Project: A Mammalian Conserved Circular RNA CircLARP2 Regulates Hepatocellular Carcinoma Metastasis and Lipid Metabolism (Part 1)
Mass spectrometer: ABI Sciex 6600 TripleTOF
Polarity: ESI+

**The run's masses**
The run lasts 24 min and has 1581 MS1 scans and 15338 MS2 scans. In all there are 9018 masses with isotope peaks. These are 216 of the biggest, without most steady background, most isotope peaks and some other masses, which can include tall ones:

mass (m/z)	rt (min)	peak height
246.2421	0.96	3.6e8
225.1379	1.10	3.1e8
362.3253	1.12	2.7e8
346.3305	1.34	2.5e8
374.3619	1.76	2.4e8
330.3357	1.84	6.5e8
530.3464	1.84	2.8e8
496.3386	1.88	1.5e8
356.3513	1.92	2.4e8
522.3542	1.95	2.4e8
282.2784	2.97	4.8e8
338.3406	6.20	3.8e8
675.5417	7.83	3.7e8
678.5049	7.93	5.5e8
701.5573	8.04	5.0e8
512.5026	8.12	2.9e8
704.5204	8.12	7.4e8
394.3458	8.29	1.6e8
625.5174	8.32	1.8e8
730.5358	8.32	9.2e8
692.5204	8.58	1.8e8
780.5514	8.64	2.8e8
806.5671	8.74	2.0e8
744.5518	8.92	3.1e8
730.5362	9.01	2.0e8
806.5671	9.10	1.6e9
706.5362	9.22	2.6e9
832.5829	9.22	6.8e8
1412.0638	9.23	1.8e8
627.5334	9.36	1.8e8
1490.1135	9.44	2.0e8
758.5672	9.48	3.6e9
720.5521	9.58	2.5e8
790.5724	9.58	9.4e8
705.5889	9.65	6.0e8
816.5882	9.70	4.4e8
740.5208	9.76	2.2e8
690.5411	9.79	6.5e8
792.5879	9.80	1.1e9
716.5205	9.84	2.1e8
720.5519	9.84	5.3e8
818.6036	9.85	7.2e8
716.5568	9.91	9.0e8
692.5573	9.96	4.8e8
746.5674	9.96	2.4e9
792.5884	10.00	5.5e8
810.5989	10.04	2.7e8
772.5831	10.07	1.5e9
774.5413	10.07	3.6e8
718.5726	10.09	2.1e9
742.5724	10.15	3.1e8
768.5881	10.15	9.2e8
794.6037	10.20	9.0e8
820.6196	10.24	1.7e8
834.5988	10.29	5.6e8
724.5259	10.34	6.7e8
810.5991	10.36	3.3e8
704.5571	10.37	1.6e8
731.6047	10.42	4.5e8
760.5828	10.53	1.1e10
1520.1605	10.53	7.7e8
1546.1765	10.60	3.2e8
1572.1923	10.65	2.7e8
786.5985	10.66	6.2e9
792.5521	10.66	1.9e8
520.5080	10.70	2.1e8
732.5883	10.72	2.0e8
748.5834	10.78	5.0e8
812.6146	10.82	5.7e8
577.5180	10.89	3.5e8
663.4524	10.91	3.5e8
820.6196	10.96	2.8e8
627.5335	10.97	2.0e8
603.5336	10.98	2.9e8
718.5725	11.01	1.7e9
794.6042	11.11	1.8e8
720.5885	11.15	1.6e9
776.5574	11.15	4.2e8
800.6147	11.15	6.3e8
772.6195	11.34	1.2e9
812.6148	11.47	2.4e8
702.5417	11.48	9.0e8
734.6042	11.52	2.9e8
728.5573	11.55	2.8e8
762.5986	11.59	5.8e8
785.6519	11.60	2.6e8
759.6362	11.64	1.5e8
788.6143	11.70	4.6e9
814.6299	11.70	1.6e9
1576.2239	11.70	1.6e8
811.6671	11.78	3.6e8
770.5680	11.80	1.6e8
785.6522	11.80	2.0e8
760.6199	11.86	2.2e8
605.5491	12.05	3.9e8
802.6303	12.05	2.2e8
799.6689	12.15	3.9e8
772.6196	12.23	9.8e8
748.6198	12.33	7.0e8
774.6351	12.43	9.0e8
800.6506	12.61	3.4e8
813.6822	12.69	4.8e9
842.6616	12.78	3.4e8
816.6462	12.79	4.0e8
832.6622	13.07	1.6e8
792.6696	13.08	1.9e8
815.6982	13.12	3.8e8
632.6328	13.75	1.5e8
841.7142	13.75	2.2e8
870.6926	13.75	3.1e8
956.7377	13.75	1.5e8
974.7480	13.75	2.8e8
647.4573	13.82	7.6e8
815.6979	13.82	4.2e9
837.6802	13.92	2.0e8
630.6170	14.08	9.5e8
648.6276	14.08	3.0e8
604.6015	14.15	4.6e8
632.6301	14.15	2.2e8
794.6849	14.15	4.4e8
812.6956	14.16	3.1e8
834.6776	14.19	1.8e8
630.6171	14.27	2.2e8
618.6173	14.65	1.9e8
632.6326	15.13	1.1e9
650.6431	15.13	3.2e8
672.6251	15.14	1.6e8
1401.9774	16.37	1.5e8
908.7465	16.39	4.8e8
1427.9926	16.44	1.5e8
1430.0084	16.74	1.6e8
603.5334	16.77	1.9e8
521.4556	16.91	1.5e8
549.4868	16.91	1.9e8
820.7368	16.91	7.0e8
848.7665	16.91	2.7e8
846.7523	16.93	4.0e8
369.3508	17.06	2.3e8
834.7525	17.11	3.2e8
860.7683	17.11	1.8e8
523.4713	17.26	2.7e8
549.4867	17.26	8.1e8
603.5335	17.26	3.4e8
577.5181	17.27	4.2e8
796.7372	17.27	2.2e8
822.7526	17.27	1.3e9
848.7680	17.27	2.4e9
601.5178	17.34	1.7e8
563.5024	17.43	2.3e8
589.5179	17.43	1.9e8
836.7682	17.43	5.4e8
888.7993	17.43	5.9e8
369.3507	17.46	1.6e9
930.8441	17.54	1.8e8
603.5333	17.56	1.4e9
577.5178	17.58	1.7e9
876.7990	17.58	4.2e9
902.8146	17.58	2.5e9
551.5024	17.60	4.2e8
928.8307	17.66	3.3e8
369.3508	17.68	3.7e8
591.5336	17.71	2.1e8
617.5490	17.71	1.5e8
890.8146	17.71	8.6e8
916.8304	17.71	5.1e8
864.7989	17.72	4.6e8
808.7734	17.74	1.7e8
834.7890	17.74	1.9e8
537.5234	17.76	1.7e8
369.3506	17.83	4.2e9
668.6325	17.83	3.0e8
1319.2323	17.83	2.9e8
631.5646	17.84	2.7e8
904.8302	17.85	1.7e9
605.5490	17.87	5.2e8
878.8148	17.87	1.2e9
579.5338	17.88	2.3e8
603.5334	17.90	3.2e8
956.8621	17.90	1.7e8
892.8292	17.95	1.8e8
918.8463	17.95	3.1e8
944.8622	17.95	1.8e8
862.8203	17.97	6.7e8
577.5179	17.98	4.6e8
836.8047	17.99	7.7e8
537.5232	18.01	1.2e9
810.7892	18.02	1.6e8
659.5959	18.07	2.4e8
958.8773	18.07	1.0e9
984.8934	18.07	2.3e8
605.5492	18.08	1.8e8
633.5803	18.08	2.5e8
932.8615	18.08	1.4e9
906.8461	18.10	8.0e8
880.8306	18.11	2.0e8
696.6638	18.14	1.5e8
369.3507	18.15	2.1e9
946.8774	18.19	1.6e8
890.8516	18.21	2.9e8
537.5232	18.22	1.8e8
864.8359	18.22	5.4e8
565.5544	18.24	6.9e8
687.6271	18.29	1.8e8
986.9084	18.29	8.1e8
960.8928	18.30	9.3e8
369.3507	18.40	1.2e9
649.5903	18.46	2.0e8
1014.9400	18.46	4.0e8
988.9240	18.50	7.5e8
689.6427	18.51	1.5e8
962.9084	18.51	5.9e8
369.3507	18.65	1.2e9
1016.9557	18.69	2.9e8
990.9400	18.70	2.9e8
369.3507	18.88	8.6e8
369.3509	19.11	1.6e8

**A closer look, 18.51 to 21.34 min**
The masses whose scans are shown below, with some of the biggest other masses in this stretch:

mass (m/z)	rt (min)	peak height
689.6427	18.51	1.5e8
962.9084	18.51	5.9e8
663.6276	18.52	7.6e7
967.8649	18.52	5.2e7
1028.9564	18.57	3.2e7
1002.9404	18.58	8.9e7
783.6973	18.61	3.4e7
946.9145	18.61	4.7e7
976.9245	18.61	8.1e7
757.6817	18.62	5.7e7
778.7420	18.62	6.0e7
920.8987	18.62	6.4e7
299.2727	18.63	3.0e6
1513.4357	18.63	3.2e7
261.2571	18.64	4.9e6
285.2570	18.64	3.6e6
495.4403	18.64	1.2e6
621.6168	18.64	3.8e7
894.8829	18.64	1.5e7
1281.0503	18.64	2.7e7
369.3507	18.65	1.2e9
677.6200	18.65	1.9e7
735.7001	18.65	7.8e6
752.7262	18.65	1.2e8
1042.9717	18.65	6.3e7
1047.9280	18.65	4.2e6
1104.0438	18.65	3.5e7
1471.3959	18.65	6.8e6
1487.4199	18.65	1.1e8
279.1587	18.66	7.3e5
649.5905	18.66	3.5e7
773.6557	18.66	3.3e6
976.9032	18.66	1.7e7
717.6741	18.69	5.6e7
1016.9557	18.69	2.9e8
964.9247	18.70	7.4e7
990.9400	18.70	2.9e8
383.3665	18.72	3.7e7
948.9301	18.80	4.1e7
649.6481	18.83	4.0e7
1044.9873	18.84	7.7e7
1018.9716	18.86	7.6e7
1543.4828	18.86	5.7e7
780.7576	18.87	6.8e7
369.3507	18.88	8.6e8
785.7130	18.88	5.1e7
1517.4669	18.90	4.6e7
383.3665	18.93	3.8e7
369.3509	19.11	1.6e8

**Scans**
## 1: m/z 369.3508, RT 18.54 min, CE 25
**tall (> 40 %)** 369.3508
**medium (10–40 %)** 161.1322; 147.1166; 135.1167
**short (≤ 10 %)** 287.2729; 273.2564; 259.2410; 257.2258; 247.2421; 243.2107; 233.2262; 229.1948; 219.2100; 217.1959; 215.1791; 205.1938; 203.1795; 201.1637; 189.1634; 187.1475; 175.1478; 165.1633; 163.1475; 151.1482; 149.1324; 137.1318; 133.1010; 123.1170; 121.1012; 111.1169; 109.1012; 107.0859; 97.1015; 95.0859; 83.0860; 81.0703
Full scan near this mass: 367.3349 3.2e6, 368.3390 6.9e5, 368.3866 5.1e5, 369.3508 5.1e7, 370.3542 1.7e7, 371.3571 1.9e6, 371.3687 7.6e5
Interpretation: The ion is C27H45+. Class: Steroids and steroid derivatives.
Peaks:
369.3508 = C27H45+ (precursor)
287.2729 = C21H35+
257.2258 = C19H29+
247.2421 = C18H31+
243.2107 = C18H27+
233.2262 = C17H29+
229.1948 = C17H25+
219.2100 = C16H27+
217.1959 = C16H25+
215.1791 = C16H23+
203.1795 = C15H23+
201.1637 = C15H21+
189.1634 = C14H21+
187.1475 = C14H19+
175.1478 = C13H19+
165.1633 = C12H21+
163.1475 = C12H19+
161.1322 = C12H17+
151.1482 = C11H19+
149.1324 = C11H17+
147.1166 = C11H15+
137.1318 = C10H17+
135.1167 = C10H15+
133.1010 = C10H13+
123.1170 = C9H15+
121.1012 = C9H13+
111.1169 = C8H15+
109.1012 = C8H13+
107.0859 = C8H11+
97.1015 = C7H13+
95.0859 = C7H11+
83.0860 = C6H11+
81.0703 = C6H9+

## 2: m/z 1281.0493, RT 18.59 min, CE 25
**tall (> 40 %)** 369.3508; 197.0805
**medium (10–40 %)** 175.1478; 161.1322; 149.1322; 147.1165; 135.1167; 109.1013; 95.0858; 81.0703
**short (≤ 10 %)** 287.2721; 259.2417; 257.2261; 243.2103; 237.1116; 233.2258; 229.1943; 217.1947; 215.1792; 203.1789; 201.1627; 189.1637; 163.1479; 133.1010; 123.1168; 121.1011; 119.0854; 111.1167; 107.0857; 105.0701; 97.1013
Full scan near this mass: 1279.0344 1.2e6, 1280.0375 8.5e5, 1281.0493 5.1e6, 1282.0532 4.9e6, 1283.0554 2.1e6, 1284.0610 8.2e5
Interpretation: By mass alone: 163.1479 C12H19+, 161.1322 C12H17+, 149.1322 C11H17+, 147.1165 C11H15+, 135.1167 C10H15+, 133.1010 C10H13+, 123.1168 C9H15+, 121.1011 C9H13+, 109.1013 C8H13+, 107.0857 C8H11+, 97.1013 C7H13+, 95.0858 C7H11+, 81.0703 C6H9+.

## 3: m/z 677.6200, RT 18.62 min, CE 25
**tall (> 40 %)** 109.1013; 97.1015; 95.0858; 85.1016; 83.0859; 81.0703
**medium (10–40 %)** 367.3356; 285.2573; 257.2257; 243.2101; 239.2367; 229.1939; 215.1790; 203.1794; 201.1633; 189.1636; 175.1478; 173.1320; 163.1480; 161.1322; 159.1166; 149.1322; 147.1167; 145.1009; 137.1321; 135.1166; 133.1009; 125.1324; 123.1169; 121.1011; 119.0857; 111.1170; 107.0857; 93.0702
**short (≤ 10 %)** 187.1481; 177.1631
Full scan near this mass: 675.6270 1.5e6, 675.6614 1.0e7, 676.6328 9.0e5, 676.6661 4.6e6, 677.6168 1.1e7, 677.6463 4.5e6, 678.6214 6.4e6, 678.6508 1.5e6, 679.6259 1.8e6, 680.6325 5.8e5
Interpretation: Tentative formulas, best first: C47H81O2+ 0.63; C42H81N2O4+ 0.12. Under C47H81O2+: assigned product ions: 367.3356 C27H43+, 285.2573 C21H33+, 257.2257 C19H29+, 243.2101 C18H27+, 239.2367 C16H31O+, 215.1790 C16H23+, 203.1794 C15H23+, 201.1633 C15H21+, 189.1636 C14H21+, 187.1481 C14H19+, 177.1631 C13H21+, 175.1478 C13H19+, 173.1320 C13H17+, 163.1480 C12H19+, 161.1322 C12H17+, 159.1166 C12H15+, 149.1322 C11H17+, 147.1167 C11H15+, 145.1009 C11H13+, 137.1321 C10H17+, 135.1166 C10H15+, 133.1009 C10H13+, 125.1324 C9H17+, 123.1169 C9H15+, 121.1011 C9H13+, 119.0857 C9H11+, 111.1170 C8H15+, 109.1013 C8H13+, 107.0857 C8H11+, 97.1015 C7H13+, 95.0858 C7H11+, 93.0702 C7H9+, 85.1016 C6H13+, 83.0859 C6H11+, 81.0703 C6H9+.

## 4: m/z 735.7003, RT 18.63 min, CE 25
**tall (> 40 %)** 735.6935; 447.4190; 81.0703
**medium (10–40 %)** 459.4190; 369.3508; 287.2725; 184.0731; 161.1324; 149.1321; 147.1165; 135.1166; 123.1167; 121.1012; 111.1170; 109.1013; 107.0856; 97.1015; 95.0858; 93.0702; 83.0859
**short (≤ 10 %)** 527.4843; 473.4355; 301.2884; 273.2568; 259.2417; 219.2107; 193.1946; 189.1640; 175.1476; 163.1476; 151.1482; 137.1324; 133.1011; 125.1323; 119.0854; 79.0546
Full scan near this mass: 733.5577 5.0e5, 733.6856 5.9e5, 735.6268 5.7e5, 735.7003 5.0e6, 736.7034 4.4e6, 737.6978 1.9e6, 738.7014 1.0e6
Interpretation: Tentative formulas, best first: C51H91O2+ 0.87. If right, neutral C51H90O2, [M+H]+. Under C51H91O2+: assigned ions: 527.4843 C36H63O2+, 473.4355 C32H57O2+, 459.4190 C31H55O2+, 447.4190 C30H55O2+, 369.3508 C27H45+, 301.2884 C22H37+, 259.2417 C19H31+, 219.2107 C16H27+, 193.1946 C14H25+, 189.1640 C14H21+, 175.1476 C13H19+, 163.1476 C12H19+, 161.1324 C12H17+, 151.1482 C11H19+, 149.1321 C11H17+, 147.1165 C11H15+, 137.1324 C10H17+, 135.1166 C10H15+, 133.1011 C10H13+, 125.1323 C9H17+, 123.1167 C9H15+, 121.1012 C9H13+, 119.0854 C9H11+, 111.1170 C8H15+, 109.1013 C8H13+, 107.0856 C8H11+, 97.1015 C7H13+, 95.0858 C7H11+, 93.0702 C7H9+, 83.0859 C6H11+, 81.0703 C6H9+, 79.0546 C6H7+.

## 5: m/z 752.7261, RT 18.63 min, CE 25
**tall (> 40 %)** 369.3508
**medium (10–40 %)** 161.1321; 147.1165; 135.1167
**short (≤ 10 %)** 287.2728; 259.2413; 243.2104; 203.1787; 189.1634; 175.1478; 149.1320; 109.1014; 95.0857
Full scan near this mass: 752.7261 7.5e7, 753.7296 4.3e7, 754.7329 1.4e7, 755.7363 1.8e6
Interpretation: [M+NH4]+ of CE 24:1, C51H90O2 (rule-based lipid annotation).
Peaks:
369.3508 = C27H45+
287.2728 = C21H35+
243.2104 = C18H27+
203.1787 = C15H23+
189.1634 = C14H21+
175.1478 = C13H19+
161.1321 = C12H17+
149.1320 = C11H17+
147.1165 = C11H15+
135.1167 = C10H15+
109.1014 = C8H13+
95.0857 = C7H11+

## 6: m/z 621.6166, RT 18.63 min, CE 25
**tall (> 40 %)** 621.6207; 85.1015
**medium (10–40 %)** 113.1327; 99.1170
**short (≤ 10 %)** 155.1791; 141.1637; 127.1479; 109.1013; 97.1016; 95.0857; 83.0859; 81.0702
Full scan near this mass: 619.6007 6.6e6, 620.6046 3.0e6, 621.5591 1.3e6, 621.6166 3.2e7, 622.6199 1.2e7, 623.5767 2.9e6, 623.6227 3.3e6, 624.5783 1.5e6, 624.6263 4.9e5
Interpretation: The ion is best explained as C41H81O3+.
Peaks:
621.6207 = C41H81O3+ (precursor)
155.1791 = C11H23+
141.1637 = C10H21+
127.1479 = C9H19+
113.1327 = C8H17+
109.1013 = C8H13+
99.1170 = C7H15+
97.1016 = C7H13+
95.0857 = C7H11+
85.1015 = C6H13+
83.0859 = C6H11+
81.0702 = C6H9+

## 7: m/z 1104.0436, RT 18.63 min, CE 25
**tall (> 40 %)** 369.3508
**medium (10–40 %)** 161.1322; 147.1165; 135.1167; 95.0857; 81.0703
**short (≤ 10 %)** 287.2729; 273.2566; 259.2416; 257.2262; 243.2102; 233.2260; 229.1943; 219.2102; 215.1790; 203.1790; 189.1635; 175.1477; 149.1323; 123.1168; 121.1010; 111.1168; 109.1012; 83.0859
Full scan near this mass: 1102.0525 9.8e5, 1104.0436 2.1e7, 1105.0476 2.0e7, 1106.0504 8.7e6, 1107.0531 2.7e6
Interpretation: By mass alone: 161.1322 C12H17+, 149.1323 C11H17+, 147.1165 C11H15+, 135.1167 C10H15+, 123.1168 C9H15+, 121.1010 C9H13+, 109.1012 C8H13+, 95.0857 C7H11+, 81.0703 C6H9+.

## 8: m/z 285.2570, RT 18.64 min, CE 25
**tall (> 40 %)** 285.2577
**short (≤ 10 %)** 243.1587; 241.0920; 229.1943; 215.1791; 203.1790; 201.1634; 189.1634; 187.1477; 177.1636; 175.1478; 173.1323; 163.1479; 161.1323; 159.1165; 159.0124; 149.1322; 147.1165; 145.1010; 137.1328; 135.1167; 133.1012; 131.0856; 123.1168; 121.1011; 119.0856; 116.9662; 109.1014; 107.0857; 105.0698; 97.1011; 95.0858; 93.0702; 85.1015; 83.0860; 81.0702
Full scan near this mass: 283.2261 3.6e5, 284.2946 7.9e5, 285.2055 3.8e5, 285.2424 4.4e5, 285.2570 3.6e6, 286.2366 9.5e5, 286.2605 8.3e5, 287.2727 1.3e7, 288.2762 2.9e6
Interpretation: The ion is C21H33+. Class: Steroids and steroid derivatives.
Peaks:
285.2577 = C21H33+ (precursor)
215.1791 = C16H23+
203.1790 = C15H23+
201.1634 = C15H21+
189.1634 = C14H21+
187.1477 = C14H19+
177.1636 = C13H21+
175.1478 = C13H19+
173.1323 = C13H17+
163.1479 = C12H19+
161.1323 = C12H17+
159.1165 = C12H15+
149.1322 = C11H17+
147.1165 = C11H15+
145.1010 = C11H13+
137.1328 = C10H17+
135.1167 = C10H15+
133.1012 = C10H13+
131.0856 = C10H11+
123.1168 = C9H15+
121.1011 = C9H13+
119.0856 = C9H11+
109.1014 = C8H13+
107.0857 = C8H11+
105.0698 = C8H9+
97.1011 = C7H13+
95.0858 = C7H11+
93.0702 = C7H9+
85.1015 = C6H13+
83.0860 = C6H11+
81.0702 = C6H9+

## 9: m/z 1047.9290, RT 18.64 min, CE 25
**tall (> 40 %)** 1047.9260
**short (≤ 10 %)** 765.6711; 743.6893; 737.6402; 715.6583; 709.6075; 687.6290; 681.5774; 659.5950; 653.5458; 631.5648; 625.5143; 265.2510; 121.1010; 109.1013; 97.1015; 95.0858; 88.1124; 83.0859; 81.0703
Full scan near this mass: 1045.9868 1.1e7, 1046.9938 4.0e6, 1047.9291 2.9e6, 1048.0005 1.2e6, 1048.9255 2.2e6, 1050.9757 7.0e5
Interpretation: Ion formula probably C67H124NaO6+. Another ion of the same compound would help confirm this.
Peaks:
1047.9260 = C67H124NaO6+ (precursor)
743.6893 = C47H92NaO4+
737.6402 = C47H86NaO4+
659.5950 = C41H80NaO4+
265.2510 = C16H34NaO+
121.1010 = C9H13+
109.1013 = C8H13+
97.1015 = C7H13+
95.0858 = C7H11+
83.0859 = C6H11+
81.0703 = C6H9+

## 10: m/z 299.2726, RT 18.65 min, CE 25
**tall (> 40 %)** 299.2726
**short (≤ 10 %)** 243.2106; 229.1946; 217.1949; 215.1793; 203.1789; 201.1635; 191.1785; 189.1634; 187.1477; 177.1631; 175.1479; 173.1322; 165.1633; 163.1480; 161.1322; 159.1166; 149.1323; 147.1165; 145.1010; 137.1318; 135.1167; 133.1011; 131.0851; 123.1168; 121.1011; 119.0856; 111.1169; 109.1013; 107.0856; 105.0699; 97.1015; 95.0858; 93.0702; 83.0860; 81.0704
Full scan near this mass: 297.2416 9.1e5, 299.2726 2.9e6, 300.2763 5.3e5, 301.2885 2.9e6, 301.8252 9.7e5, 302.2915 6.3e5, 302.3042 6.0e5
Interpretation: The ion is C22H35+.
Peaks:
299.2726 = C22H35+ (precursor)
243.2106 = C18H27+
229.1946 = C17H25+
217.1949 = C16H25+
215.1793 = C16H23+
203.1789 = C15H23+
201.1635 = C15H21+
189.1634 = C14H21+
187.1477 = C14H19+
177.1631 = C13H21+
175.1479 = C13H19+
173.1322 = C13H17+
165.1633 = C12H21+
163.1480 = C12H19+
161.1322 = C12H17+
159.1166 = C12H15+
149.1323 = C11H17+
147.1165 = C11H15+
145.1010 = C11H13+
137.1318 = C10H17+
135.1167 = C10H15+
133.1011 = C10H13+
131.0851 = C10H11+
123.1168 = C9H15+
121.1011 = C9H13+
119.0856 = C9H11+
111.1169 = C8H15+
109.1013 = C8H13+
107.0856 = C8H11+
105.0699 = C8H9+
97.1015 = C7H13+
95.0858 = C7H11+
93.0702 = C7H9+
83.0860 = C6H11+
81.0704 = C6H9+

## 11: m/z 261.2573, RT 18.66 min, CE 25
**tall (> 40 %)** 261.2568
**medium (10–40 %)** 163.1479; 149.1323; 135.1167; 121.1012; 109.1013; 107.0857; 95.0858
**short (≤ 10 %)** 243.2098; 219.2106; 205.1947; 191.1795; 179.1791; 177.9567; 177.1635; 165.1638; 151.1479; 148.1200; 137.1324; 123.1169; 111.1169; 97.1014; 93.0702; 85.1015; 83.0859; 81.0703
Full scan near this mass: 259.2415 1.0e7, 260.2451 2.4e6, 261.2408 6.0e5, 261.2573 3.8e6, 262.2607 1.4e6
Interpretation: The ion is C19H33+.
Peaks:
261.2568 = C19H33+ (precursor)
219.2106 = C16H27+
205.1947 = C15H25+
191.1795 = C14H23+
179.1791 = C13H23+
177.1635 = C13H21+
165.1638 = C12H21+
163.1479 = C12H19+
151.1479 = C11H19+
149.1323 = C11H17+
137.1324 = C10H17+
135.1167 = C10H15+
123.1169 = C9H15+
121.1012 = C9H13+
111.1169 = C8H15+
109.1013 = C8H13+
107.0857 = C8H11+
97.1014 = C7H13+
95.0858 = C7H11+
93.0702 = C7H9+
85.1015 = C6H13+
83.0859 = C6H11+
81.0703 = C6H9+

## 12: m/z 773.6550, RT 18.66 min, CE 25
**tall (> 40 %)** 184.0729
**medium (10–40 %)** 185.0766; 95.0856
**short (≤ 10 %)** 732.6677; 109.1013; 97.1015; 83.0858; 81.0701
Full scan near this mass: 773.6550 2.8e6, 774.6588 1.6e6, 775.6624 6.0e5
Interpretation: Comes out with scan 5, and together they fit one molecule, C51H90O2, as [M+NH4]+ there and [M+K]+ here. Going by this scan only: Level 3: SM 39:1;O2 | C44H89N2O6P | [M+H]+. Only the total of carbons and double bonds is known.
Peaks:
184.0729 = C5H15NO4P+
109.1013 = C8H13+
97.1015 = C7H13+
95.0856 = C7H11+
83.0858 = C6H11+
81.0701 = C6H9+

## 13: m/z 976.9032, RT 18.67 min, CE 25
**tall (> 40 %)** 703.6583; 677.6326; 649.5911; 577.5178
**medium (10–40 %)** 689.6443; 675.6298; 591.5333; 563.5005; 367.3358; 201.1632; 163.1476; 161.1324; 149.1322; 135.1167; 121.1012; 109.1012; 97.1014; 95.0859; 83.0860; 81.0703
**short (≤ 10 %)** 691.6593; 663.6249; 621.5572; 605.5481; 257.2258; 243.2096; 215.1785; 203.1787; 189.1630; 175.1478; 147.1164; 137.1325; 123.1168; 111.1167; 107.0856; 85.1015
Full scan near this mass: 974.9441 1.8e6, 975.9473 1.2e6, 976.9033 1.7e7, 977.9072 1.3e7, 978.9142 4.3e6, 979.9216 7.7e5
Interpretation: By mass alone: 161.1324 C12H17+, 149.1322 C11H17+, 147.1164 C11H15+, 137.1325 C10H17+, 135.1167 C10H15+, 123.1168 C9H15+, 121.1012 C9H13+, 111.1167 C8H15+, 109.1012 C8H13+, 107.0856 C8H11+, 97.1014 C7H13+, 95.0859 C7H11+, 85.1015 C6H13+, 83.0860 C6H11+, 81.0703 C6H9+.

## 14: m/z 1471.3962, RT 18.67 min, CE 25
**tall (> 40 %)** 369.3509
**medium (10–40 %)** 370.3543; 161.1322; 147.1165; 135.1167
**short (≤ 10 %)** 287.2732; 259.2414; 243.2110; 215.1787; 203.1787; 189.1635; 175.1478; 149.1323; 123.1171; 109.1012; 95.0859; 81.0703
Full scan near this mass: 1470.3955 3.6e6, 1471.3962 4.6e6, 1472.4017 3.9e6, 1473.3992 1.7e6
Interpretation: By mass alone: 161.1322 C12H17+, 149.1323 C11H17+, 147.1165 C11H15+, 135.1167 C10H15+, 109.1012 C8H13+, 95.0859 C7H11+, 81.0703 C6H9+.

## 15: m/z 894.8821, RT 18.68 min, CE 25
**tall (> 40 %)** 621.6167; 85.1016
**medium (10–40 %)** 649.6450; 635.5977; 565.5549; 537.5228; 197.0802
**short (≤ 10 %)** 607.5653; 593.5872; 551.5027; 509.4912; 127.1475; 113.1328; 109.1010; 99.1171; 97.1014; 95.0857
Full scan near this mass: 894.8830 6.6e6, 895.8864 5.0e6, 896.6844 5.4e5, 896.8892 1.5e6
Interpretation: Ion formula probably C57H116NO5+.
Peaks:
621.6167 = C41H81O3+
593.5872 = C39H77O3+
565.5549 = C37H73O3+
127.1475 = C9H19+
113.1328 = C8H17+
109.1010 = C8H13+
99.1171 = C7H15+
97.1014 = C7H13+
95.0857 = C7H11+
85.1016 = C6H13+

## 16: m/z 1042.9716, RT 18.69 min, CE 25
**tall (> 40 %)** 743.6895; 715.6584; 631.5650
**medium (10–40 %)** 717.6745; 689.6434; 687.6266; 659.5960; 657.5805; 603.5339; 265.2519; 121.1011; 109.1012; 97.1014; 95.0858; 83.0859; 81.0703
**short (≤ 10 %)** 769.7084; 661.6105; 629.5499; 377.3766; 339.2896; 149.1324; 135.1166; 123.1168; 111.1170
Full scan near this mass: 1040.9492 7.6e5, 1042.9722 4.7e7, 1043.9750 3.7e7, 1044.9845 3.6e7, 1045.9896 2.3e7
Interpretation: Ion formula probably C67H128NO6+.
Peaks:
769.7084 = C51H93O4+
743.6895 = C49H91O4+
717.6745 = C47H89O4+
715.6584 = C47H87O4+
689.6434 = C45H85O4+
659.5960 = C43H79O4+
657.5805 = C43H77O4+
631.5650 = C41H75O4+
629.5499 = C41H73O4+
603.5339 = C39H71O4+
339.2896 = C21H39O3+
265.2519 = C18H33O+
149.1324 = C11H17+
135.1166 = C10H15+
123.1168 = C9H15+
121.1011 = C9H13+
111.1170 = C8H15+
109.1012 = C8H13+
97.1014 = C7H13+
95.0858 = C7H11+
83.0859 = C6H11+
81.0703 = C6H9+

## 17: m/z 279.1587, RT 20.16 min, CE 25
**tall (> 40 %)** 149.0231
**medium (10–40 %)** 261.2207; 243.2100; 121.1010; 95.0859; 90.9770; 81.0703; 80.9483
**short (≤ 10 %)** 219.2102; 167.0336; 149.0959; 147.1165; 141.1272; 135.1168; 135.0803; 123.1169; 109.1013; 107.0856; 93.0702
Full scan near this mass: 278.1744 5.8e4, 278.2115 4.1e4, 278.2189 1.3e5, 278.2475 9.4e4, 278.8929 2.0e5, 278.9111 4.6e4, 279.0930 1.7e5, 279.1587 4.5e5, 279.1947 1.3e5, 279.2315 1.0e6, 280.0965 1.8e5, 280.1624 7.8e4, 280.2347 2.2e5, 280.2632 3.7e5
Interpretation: Ion C16H23O4+, likely [M+H]+ of C16H22O4; structure open. The spectrum may be mixed.
Structure candidates for C16H22O4 [M+H]+, most likely first:
Dibutyl phthalate, CCCCOC(=O)c1ccccc1C(=O)OCCCC, p=0.20
Dibutyl terephthalate, CCCCOC(=O)c1ccc(C(=O)OCCCC)cc1, p=0.04
Diisobutyl phthalate, CC(C)COC(=O)c1ccccc1C(=O)OCC(C)C, p=0.04
something else, p=0.72
Peaks:
167.0336 = C8H7O4+
149.0959 = C10H13O+
149.0231 = C8H5O3+
147.1165 = C11H15+
141.1272 = C9H17O+
135.1168 = C10H15+
135.0803 = C9H11O+
123.1169 = C9H15+
121.1010 = C9H13+
109.1013 = C8H13+
107.0856 = C8H11+
95.0859 = C7H11+
93.0702 = C7H9+
81.0703 = C6H9+

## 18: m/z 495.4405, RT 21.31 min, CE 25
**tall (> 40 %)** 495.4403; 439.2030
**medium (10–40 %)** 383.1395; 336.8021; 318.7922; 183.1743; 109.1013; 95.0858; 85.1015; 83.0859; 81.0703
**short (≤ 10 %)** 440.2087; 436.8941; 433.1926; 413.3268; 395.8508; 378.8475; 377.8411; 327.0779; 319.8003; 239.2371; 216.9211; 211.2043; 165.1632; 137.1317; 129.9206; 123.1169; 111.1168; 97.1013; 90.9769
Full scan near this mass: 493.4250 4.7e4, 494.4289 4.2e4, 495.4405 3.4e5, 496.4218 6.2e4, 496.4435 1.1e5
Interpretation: By mass alone: 123.1169 C9H15+, 111.1168 C8H15+, 109.1013 C8H13+, 97.1013 C7H13+, 95.0858 C7H11+, 85.1015 C6H13+, 83.0859 C6H11+, 81.0703 C6H9+.

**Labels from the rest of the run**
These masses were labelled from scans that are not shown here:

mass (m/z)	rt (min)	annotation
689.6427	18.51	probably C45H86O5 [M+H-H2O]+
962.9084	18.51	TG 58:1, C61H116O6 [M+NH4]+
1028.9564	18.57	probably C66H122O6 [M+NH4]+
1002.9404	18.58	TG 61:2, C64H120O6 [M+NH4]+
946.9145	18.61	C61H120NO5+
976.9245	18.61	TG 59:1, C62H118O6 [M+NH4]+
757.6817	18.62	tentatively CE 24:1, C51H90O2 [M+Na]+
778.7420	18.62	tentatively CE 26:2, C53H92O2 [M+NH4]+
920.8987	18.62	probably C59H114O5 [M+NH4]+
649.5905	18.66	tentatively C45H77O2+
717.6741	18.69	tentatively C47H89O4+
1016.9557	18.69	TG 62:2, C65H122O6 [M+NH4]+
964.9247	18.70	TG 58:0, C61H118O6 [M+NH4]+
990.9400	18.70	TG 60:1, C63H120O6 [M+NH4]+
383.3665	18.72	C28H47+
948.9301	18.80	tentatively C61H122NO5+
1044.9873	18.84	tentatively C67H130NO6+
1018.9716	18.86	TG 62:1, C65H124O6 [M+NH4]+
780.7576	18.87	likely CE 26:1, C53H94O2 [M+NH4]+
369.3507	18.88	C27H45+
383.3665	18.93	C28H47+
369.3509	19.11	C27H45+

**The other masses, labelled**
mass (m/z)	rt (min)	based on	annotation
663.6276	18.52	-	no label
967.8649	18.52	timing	probably [M+Na]+ of the molecule that gives 962.9084 (TG 58:1)
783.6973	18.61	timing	probably [M+Na]+ of the molecule that gives 778.7420 (tentatively CE 26:2)
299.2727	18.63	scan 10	C22H35+
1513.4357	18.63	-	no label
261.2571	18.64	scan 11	C19H33+
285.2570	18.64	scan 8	C21H33+
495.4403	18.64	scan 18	no label
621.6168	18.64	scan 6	C41H81O3+
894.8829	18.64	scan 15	tentatively C57H116NO5+
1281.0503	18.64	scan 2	no label
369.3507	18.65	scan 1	C27H45+
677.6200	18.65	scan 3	no label
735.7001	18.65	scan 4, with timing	probably [M+H]+ of the molecule that gives 752.7262 (CE 24:1)
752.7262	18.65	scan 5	CE 24:1, C51H90O2 [M+NH4]+
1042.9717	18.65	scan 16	tentatively C67H128NO6+
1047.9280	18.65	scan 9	tentatively C67H124NaO6+
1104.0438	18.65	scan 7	no label
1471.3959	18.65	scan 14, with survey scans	probably an isotope peak of 1470.3936
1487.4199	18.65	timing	probably [2M+NH4]+ of the molecule that gives 752.7262 (CE 24:1)
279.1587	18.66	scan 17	probably C16H22O4 [M+H]+ (the spectrum may be mixed)
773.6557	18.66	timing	probably [M+K]+ of the molecule that gives 752.7262 (CE 24:1)
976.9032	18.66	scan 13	no label
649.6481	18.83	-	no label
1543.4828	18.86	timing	probably [2M+NH4]+ of the molecule that gives 780.7576 (likely CE 26:1)
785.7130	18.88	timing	probably [M+Na]+ of the molecule that gives 780.7576 (likely CE 26:1)
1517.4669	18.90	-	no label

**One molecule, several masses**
- At 18.51 min, 2 masses probably come from one molecule, TG 58:1 (C61H116O6): 962.9084 [M+NH4]+ and 967.8649 [M+Na]+.
- At 18.62 min, 2 masses probably come from one molecule, tentatively CE 26:2 (C53H92O2): 778.7420 [M+NH4]+ and 783.6973 [M+Na]+.
- At 18.65 min, 4 masses probably come from one molecule, CE 24:1 (C51H90O2): 752.7262 [M+NH4]+, 735.7001 [M+H]+, 773.6557 [M+K]+ and 1487.4199 [2M+NH4]+.
- At 18.87 min, 3 masses probably come from one molecule, likely CE 26:1 (C53H94O2): 780.7576 [M+NH4]+, 785.7130 [M+Na]+ and 1543.4828 [2M+NH4]+.